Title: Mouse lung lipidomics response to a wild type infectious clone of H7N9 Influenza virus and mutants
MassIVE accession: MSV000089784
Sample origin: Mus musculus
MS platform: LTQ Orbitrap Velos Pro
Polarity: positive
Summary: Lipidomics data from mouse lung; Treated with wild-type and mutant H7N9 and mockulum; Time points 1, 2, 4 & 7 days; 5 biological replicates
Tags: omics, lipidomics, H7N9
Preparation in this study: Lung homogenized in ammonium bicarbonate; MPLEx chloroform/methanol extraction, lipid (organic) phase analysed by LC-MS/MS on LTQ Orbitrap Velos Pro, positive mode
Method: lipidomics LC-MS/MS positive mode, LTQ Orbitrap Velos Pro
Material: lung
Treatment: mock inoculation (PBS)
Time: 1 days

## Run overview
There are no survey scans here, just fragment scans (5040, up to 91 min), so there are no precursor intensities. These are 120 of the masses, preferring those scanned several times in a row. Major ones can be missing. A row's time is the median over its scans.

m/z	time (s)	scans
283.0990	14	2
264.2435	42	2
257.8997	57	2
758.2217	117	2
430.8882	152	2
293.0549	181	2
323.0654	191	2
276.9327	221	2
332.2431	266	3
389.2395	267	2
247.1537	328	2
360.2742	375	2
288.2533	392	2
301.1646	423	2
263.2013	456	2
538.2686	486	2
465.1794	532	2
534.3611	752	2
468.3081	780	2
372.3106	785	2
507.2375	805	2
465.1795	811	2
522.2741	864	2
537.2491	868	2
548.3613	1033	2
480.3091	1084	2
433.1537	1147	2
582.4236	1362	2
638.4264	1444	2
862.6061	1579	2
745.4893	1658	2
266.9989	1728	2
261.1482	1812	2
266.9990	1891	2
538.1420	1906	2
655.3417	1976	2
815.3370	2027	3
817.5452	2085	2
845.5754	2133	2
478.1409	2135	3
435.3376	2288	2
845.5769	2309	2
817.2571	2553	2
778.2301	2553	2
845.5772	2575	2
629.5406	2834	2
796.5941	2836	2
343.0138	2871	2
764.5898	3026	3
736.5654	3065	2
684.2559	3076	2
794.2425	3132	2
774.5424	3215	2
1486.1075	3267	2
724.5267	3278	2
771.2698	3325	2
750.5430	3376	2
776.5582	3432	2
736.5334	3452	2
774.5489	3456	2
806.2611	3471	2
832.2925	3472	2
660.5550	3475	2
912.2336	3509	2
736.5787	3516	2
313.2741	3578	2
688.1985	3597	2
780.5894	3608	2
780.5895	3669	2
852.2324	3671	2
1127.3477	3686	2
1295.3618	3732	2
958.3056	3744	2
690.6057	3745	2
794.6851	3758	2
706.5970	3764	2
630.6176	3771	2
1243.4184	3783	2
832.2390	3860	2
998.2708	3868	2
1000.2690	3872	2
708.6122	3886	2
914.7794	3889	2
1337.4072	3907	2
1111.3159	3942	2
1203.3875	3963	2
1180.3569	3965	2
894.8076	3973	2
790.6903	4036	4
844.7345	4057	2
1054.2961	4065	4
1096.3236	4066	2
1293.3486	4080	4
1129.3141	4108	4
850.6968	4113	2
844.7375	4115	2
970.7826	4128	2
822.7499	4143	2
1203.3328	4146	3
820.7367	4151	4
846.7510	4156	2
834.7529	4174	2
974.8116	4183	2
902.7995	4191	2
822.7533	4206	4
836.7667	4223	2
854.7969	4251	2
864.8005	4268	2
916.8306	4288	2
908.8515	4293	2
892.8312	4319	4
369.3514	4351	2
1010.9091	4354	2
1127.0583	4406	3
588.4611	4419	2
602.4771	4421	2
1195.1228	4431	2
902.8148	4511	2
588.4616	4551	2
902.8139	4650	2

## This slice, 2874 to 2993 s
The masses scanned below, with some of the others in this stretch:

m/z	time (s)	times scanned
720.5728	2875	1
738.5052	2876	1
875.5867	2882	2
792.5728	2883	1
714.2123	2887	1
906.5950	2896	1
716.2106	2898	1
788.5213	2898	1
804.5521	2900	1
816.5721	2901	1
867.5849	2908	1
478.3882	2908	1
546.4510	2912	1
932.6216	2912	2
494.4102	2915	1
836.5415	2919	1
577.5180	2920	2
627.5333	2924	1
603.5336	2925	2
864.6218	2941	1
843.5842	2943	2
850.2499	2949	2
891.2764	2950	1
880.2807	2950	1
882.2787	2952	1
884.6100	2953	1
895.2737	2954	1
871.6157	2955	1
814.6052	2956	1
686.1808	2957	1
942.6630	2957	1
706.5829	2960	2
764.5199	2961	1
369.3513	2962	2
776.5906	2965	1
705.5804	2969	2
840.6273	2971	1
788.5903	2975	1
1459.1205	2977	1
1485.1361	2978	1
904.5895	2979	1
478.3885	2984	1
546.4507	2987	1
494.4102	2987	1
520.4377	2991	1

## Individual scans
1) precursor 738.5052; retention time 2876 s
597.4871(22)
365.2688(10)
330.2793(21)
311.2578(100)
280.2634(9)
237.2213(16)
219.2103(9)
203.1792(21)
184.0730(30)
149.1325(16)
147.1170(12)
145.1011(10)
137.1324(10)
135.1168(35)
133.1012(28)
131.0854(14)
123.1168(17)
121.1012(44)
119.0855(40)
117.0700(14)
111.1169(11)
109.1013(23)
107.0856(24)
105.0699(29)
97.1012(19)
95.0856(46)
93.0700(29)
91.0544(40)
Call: The ion is C41H73NO8P+. (p = 1.00). Likely class: Glycerophospholipids.
Fragment ions: 91.0544: C7H7+ | 93.0700: C7H9+ | 95.0856: C7H11+ | 97.1012: C7H13+ | 105.0699: C8H9+ | 107.0856: C8H11+ | 109.1013: C8H13+ | 111.1169: C8H15+ | 117.0700: C9H9+ | 119.0855: C9H11+ | 121.1012: C9H13+ | 123.1168: C9H15+ | 131.0854: C10H11+ | 133.1012: C10H13+ | 135.1168: C10H15+ | 137.1324: C10H17+ | 145.1011: C11H13+ | 147.1170: C11H15+ | 149.1325: C11H17+ | 184.0730: C5H15NO4P+ | 203.1792: C15H23+ | 219.2103: C16H27+ | 237.2213: C16H29O+ | 280.2634: C18H34NO+ | 311.2578: C19H35O3+ | 330.2793: C22H36NO+ | 365.2688: C22H37O4+ | 597.4871: C39H65O4+

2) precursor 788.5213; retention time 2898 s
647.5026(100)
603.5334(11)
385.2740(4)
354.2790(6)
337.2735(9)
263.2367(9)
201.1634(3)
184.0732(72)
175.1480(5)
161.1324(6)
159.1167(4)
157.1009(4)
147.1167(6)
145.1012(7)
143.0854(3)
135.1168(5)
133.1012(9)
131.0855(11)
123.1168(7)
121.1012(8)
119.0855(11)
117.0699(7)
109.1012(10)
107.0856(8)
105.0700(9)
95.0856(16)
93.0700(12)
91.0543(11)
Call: The ion is C45H75NO8P+. (p = 1.00).
Fragment ions: 91.0543: C7H7+ | 93.0700: C7H9+ | 95.0856: C7H11+ | 105.0700: C8H9+ | 107.0856: C8H11+ | 109.1012: C8H13+ | 117.0699: C9H9+ | 119.0855: C9H11+ | 121.1012: C9H13+ | 123.1168: C9H15+ | 131.0855: C10H11+ | 133.1012: C10H13+ | 135.1168: C10H15+ | 145.1012: C11H13+ | 147.1167: C11H15+ | 159.1167: C12H15+ | 161.1324: C12H17+ | 175.1480: C13H19+ | 184.0732: C5H15NO4P+ | 263.2367: C18H31O+ | 337.2735: C21H37O3+ | 354.2790: C24H36NO+ | 385.2740: C25H37O3+ | 603.5334: C39H71O4+ | 647.5026: C43H67O4+

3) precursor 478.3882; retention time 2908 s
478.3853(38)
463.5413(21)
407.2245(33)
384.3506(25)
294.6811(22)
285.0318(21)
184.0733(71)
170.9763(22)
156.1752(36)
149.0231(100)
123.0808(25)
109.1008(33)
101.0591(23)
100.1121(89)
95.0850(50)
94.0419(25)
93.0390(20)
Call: By mass alone: 156.1752 C10H22N+, 123.0808 C8H11O+, 109.1008 C8H13+, 100.1121 C6H14N+, 95.0850 C7H11+.

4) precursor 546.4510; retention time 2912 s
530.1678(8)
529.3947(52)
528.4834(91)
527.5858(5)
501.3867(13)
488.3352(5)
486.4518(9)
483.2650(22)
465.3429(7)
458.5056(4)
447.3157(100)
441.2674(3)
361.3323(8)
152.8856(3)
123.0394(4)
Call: Tentative composition C34H60NO4+. This scan alone may not settle the call. Much of the strong signal is not assigned to this ion.

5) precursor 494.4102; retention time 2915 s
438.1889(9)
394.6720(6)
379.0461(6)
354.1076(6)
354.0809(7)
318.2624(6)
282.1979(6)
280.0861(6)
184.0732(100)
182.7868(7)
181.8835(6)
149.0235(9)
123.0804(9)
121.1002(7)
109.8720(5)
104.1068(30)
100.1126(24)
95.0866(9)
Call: By mass alone: 123.0804 C8H11O+, 104.1068 C5H14NO+, 100.1126 C6H14N+. Possible markers: 104.1068 (choline).

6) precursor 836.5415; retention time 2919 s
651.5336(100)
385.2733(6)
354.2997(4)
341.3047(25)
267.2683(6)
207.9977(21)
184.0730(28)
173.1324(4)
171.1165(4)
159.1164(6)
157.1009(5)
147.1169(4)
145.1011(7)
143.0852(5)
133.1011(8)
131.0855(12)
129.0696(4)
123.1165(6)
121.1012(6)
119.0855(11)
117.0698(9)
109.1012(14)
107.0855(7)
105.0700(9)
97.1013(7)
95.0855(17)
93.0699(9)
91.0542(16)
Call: The ion is C46H79NO10P+. (p = 1.00).
Fragment ions: 91.0542: C7H7+ | 93.0699: C7H9+ | 95.0855: C7H11+ | 97.1013: C7H13+ | 105.0700: C8H9+ | 107.0855: C8H11+ | 109.1012: C8H13+ | 117.0698: C9H9+ | 119.0855: C9H11+ | 121.1012: C9H13+ | 123.1165: C9H15+ | 129.0696: C10H9+ | 131.0855: C10H11+ | 133.1011: C10H13+ | 143.0852: C11H11+ | 145.1011: C11H13+ | 147.1169: C11H15+ | 157.1009: C12H13+ | 159.1164: C12H15+ | 171.1165: C13H15+ | 184.0730: C5H15NO4P+ | 267.2683: C18H35O+ | 341.3047: C21H41O3+ | 354.2997: C21H40NO3+ | 385.2733: C25H37O3+

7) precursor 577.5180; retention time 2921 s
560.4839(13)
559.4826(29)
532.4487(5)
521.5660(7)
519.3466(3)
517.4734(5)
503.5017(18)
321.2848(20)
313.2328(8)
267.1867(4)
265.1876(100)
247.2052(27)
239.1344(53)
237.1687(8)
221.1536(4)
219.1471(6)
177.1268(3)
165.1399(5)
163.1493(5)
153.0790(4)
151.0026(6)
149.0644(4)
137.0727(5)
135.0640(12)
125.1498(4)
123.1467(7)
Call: The ion is C37H69O4+. This scan alone may not settle the call.

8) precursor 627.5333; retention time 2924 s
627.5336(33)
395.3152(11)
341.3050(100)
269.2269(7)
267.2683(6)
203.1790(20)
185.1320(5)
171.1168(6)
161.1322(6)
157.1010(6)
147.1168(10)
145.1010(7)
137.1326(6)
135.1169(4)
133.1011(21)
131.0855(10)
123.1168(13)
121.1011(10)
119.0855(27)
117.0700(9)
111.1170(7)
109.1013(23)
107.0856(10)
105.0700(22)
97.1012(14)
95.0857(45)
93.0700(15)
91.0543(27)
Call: C41H71O4+; most likely C41H72O5 as [M+H-H2O]+. No structure assigned. (p = 0.95). Likely class: Glycerolipids.
Fragment ions: 91.0543: C7H7+ | 93.0700: C7H9+ | 95.0857: C7H11+ | 97.1012: C7H13+ | 105.0700: C8H9+ | 107.0856: C8H11+ | 109.1013: C8H13+ | 111.1170: C8H15+ | 117.0700: C9H9+ | 119.0855: C9H11+ | 121.1011: C9H13+ | 123.1168: C9H15+ | 131.0855: C10H11+ | 133.1011: C10H13+ | 135.1169: C10H15+ | 137.1326: C10H17+ | 145.1010: C11H13+ | 147.1168: C11H15+ | 157.1010: C12H13+ | 161.1322: C12H17+ | 171.1168: C13H15+ | 185.1320: C14H17+ | 203.1790: C15H23+ | 267.2683: C18H35O+ | 269.2269: C20H29+ | 341.3050: C21H41O3+ | 395.3152: C24H43O4+ | 627.5336: C41H71O4+ precursor

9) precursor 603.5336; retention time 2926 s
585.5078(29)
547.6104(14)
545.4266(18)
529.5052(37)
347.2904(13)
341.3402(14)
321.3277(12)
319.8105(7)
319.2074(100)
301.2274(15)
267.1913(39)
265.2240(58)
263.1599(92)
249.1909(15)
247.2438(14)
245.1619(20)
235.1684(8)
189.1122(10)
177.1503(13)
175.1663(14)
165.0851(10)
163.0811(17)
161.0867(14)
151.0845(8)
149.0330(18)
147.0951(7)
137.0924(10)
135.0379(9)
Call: Tentative composition C39H71O4+.

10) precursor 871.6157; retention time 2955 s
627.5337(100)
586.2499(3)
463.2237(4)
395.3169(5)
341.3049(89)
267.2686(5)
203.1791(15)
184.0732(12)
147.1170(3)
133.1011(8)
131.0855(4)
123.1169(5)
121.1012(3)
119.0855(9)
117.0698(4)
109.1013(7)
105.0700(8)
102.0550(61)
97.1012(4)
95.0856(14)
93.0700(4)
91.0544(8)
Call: By mass alone: 133.1011 C10H13+, 119.0855 C9H11+, 109.1013 C8H13+, 105.0700 C8H9+, 102.0550 C4H8NO2+, 95.0856 C7H11+, 91.0544 C7H7+.

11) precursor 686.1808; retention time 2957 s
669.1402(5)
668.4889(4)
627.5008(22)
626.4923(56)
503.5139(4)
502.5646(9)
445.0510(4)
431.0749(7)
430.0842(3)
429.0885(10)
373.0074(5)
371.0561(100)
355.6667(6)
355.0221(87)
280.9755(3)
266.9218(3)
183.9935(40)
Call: Likely siloxane background ion. This scan alone may not settle the call. (p = 0.93)

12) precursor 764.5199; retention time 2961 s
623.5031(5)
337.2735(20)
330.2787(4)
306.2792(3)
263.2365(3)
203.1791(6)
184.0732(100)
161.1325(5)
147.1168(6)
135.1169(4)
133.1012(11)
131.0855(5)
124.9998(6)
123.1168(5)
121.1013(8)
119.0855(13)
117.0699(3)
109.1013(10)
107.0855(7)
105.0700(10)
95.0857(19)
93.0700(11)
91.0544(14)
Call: The ion is C43H75NO8P+. (p = 0.97). Likely class: Glycerophospholipids.
Fragment ions: 91.0544: C7H7+ | 93.0700: C7H9+ | 95.0857: C7H11+ | 105.0700: C8H9+ | 107.0855: C8H11+ | 109.1013: C8H13+ | 119.0855: C9H11+ | 121.1013: C9H13+ | 123.1168: C9H15+ | 124.9998: C2H6O4P+ | 131.0855: C10H11+ | 133.1012: C10H13+ | 147.1168: C11H15+ | 161.1325: C12H17+ | 184.0732: C5H15NO4P+ | 203.1791: C15H23+ | 330.2787: C22H36NO+ | 337.2735: C21H37O3+ | 623.5031: C41H67O4+

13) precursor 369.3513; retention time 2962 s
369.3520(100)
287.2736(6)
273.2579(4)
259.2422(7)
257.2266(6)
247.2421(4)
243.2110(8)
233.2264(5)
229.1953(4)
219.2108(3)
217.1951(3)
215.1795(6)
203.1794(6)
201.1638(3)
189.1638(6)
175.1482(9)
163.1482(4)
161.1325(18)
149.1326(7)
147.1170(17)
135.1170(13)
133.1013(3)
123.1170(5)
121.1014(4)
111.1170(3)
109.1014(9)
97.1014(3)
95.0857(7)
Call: The ion is C27H45+. (p = 1.00). Likely class: Steroids and steroid derivatives.
Fragment ions: 95.0857: C7H11+ | 97.1014: C7H13+ | 109.1014: C8H13+ | 111.1170: C8H15+ | 121.1014: C9H13+ | 123.1170: C9H15+ | 133.1013: C10H13+ | 135.1170: C10H15+ | 147.1170: C11H15+ | 149.1326: C11H17+ | 161.1325: C12H17+ | 163.1482: C12H19+ | 175.1482: C13H19+ | 189.1638: C14H21+ | 201.1638: C15H21+ | 203.1794: C15H23+ | 215.1795: C16H23+ | 217.1951: C16H25+ | 219.2108: C16H27+ | 229.1953: C17H25+ | 233.2264: C17H29+ | 243.2110: C18H27+ | 247.2421: C18H31+ | 257.2266: C19H29+ | 259.2422: C19H31+ | 273.2579: C20H33+ (loss of C7H12) | 287.2736: C21H35+ (loss of C6H10) | 369.3520: C27H45+ precursor

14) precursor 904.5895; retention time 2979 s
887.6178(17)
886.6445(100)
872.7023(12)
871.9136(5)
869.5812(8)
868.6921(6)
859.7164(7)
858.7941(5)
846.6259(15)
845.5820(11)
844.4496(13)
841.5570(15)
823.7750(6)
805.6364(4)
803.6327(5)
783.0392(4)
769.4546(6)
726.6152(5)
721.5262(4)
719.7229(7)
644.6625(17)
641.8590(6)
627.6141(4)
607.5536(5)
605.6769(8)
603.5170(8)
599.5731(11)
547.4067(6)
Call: Tentative composition C47H87NO13P+. Much of the strong signal is not assigned to this ion.

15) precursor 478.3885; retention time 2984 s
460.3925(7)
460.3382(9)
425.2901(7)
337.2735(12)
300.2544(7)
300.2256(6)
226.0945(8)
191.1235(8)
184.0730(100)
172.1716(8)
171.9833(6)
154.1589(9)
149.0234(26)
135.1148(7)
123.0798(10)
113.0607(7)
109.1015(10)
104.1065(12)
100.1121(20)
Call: By mass alone: 154.1589 C10H20N+, 109.1015 C8H13+, 104.1065 C5H14NO+, 100.1121 C6H14N+.

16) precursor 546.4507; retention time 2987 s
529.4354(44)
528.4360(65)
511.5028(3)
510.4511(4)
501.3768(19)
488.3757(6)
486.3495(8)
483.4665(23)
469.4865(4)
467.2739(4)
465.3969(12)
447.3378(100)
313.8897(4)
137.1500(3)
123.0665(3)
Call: Tentative composition C34H60NO4+.

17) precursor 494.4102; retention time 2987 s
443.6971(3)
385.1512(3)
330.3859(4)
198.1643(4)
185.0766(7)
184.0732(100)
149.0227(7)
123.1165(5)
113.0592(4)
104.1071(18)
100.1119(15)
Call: By mass alone: 104.1071 C5H14NO+, 100.1119 C6H14N+. Possible markers: 104.1071 (choline).

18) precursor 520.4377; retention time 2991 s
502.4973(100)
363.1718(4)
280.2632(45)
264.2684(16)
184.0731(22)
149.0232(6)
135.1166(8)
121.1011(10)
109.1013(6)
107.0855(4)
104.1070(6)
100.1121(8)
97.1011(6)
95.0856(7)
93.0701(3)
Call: By mass alone: 135.1166 C10H15+, 121.1011 C9H13+, 109.1013 C8H13+, 104.1070 C5H14NO+, 100.1121 C6H14N+, 97.1011 C7H13+, 95.0856 C7H11+.

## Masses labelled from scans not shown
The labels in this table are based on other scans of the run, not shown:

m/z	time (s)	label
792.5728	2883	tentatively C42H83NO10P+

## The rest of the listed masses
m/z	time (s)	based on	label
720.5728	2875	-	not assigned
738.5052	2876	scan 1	C41H73NO8P+
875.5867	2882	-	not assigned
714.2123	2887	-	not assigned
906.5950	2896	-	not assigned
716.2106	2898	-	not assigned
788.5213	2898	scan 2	C45H75NO8P+
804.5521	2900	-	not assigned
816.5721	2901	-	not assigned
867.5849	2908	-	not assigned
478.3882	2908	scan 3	not assigned
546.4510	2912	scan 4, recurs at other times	tentatively C34H60NO4+ (the spectrum may be mixed) (perhaps background, or a peak's tail)
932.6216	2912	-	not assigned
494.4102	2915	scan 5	not assigned
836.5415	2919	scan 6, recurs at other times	C46H79NO10P+ (perhaps background, or a peak's tail)
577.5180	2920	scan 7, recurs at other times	probably C37H69O4+ (perhaps background, or a peak's tail)
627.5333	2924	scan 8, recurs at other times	probably C41H72O5 [M+H-H2O]+ (perhaps background, or a peak's tail)
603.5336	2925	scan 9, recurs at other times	tentatively C39H71O4+ (perhaps background, or a peak's tail)
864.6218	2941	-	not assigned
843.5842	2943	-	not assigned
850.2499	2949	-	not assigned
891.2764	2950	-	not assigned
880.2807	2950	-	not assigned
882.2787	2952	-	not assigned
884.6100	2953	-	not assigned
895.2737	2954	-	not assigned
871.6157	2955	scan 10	not assigned
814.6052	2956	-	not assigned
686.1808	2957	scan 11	probably a siloxane background ion
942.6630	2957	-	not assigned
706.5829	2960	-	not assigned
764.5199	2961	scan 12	C43H75NO8P+
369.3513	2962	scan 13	C27H45+
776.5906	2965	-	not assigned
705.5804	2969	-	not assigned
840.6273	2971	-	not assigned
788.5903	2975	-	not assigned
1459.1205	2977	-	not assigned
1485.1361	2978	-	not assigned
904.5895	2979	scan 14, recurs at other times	tentatively C47H87NO13P+ (the spectrum may be mixed) (perhaps background, or a peak's tail)
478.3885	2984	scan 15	not assigned
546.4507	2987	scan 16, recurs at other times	tentatively C34H60NO4+ (perhaps background, or a peak's tail)
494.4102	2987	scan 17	not assigned
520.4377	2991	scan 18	not assigned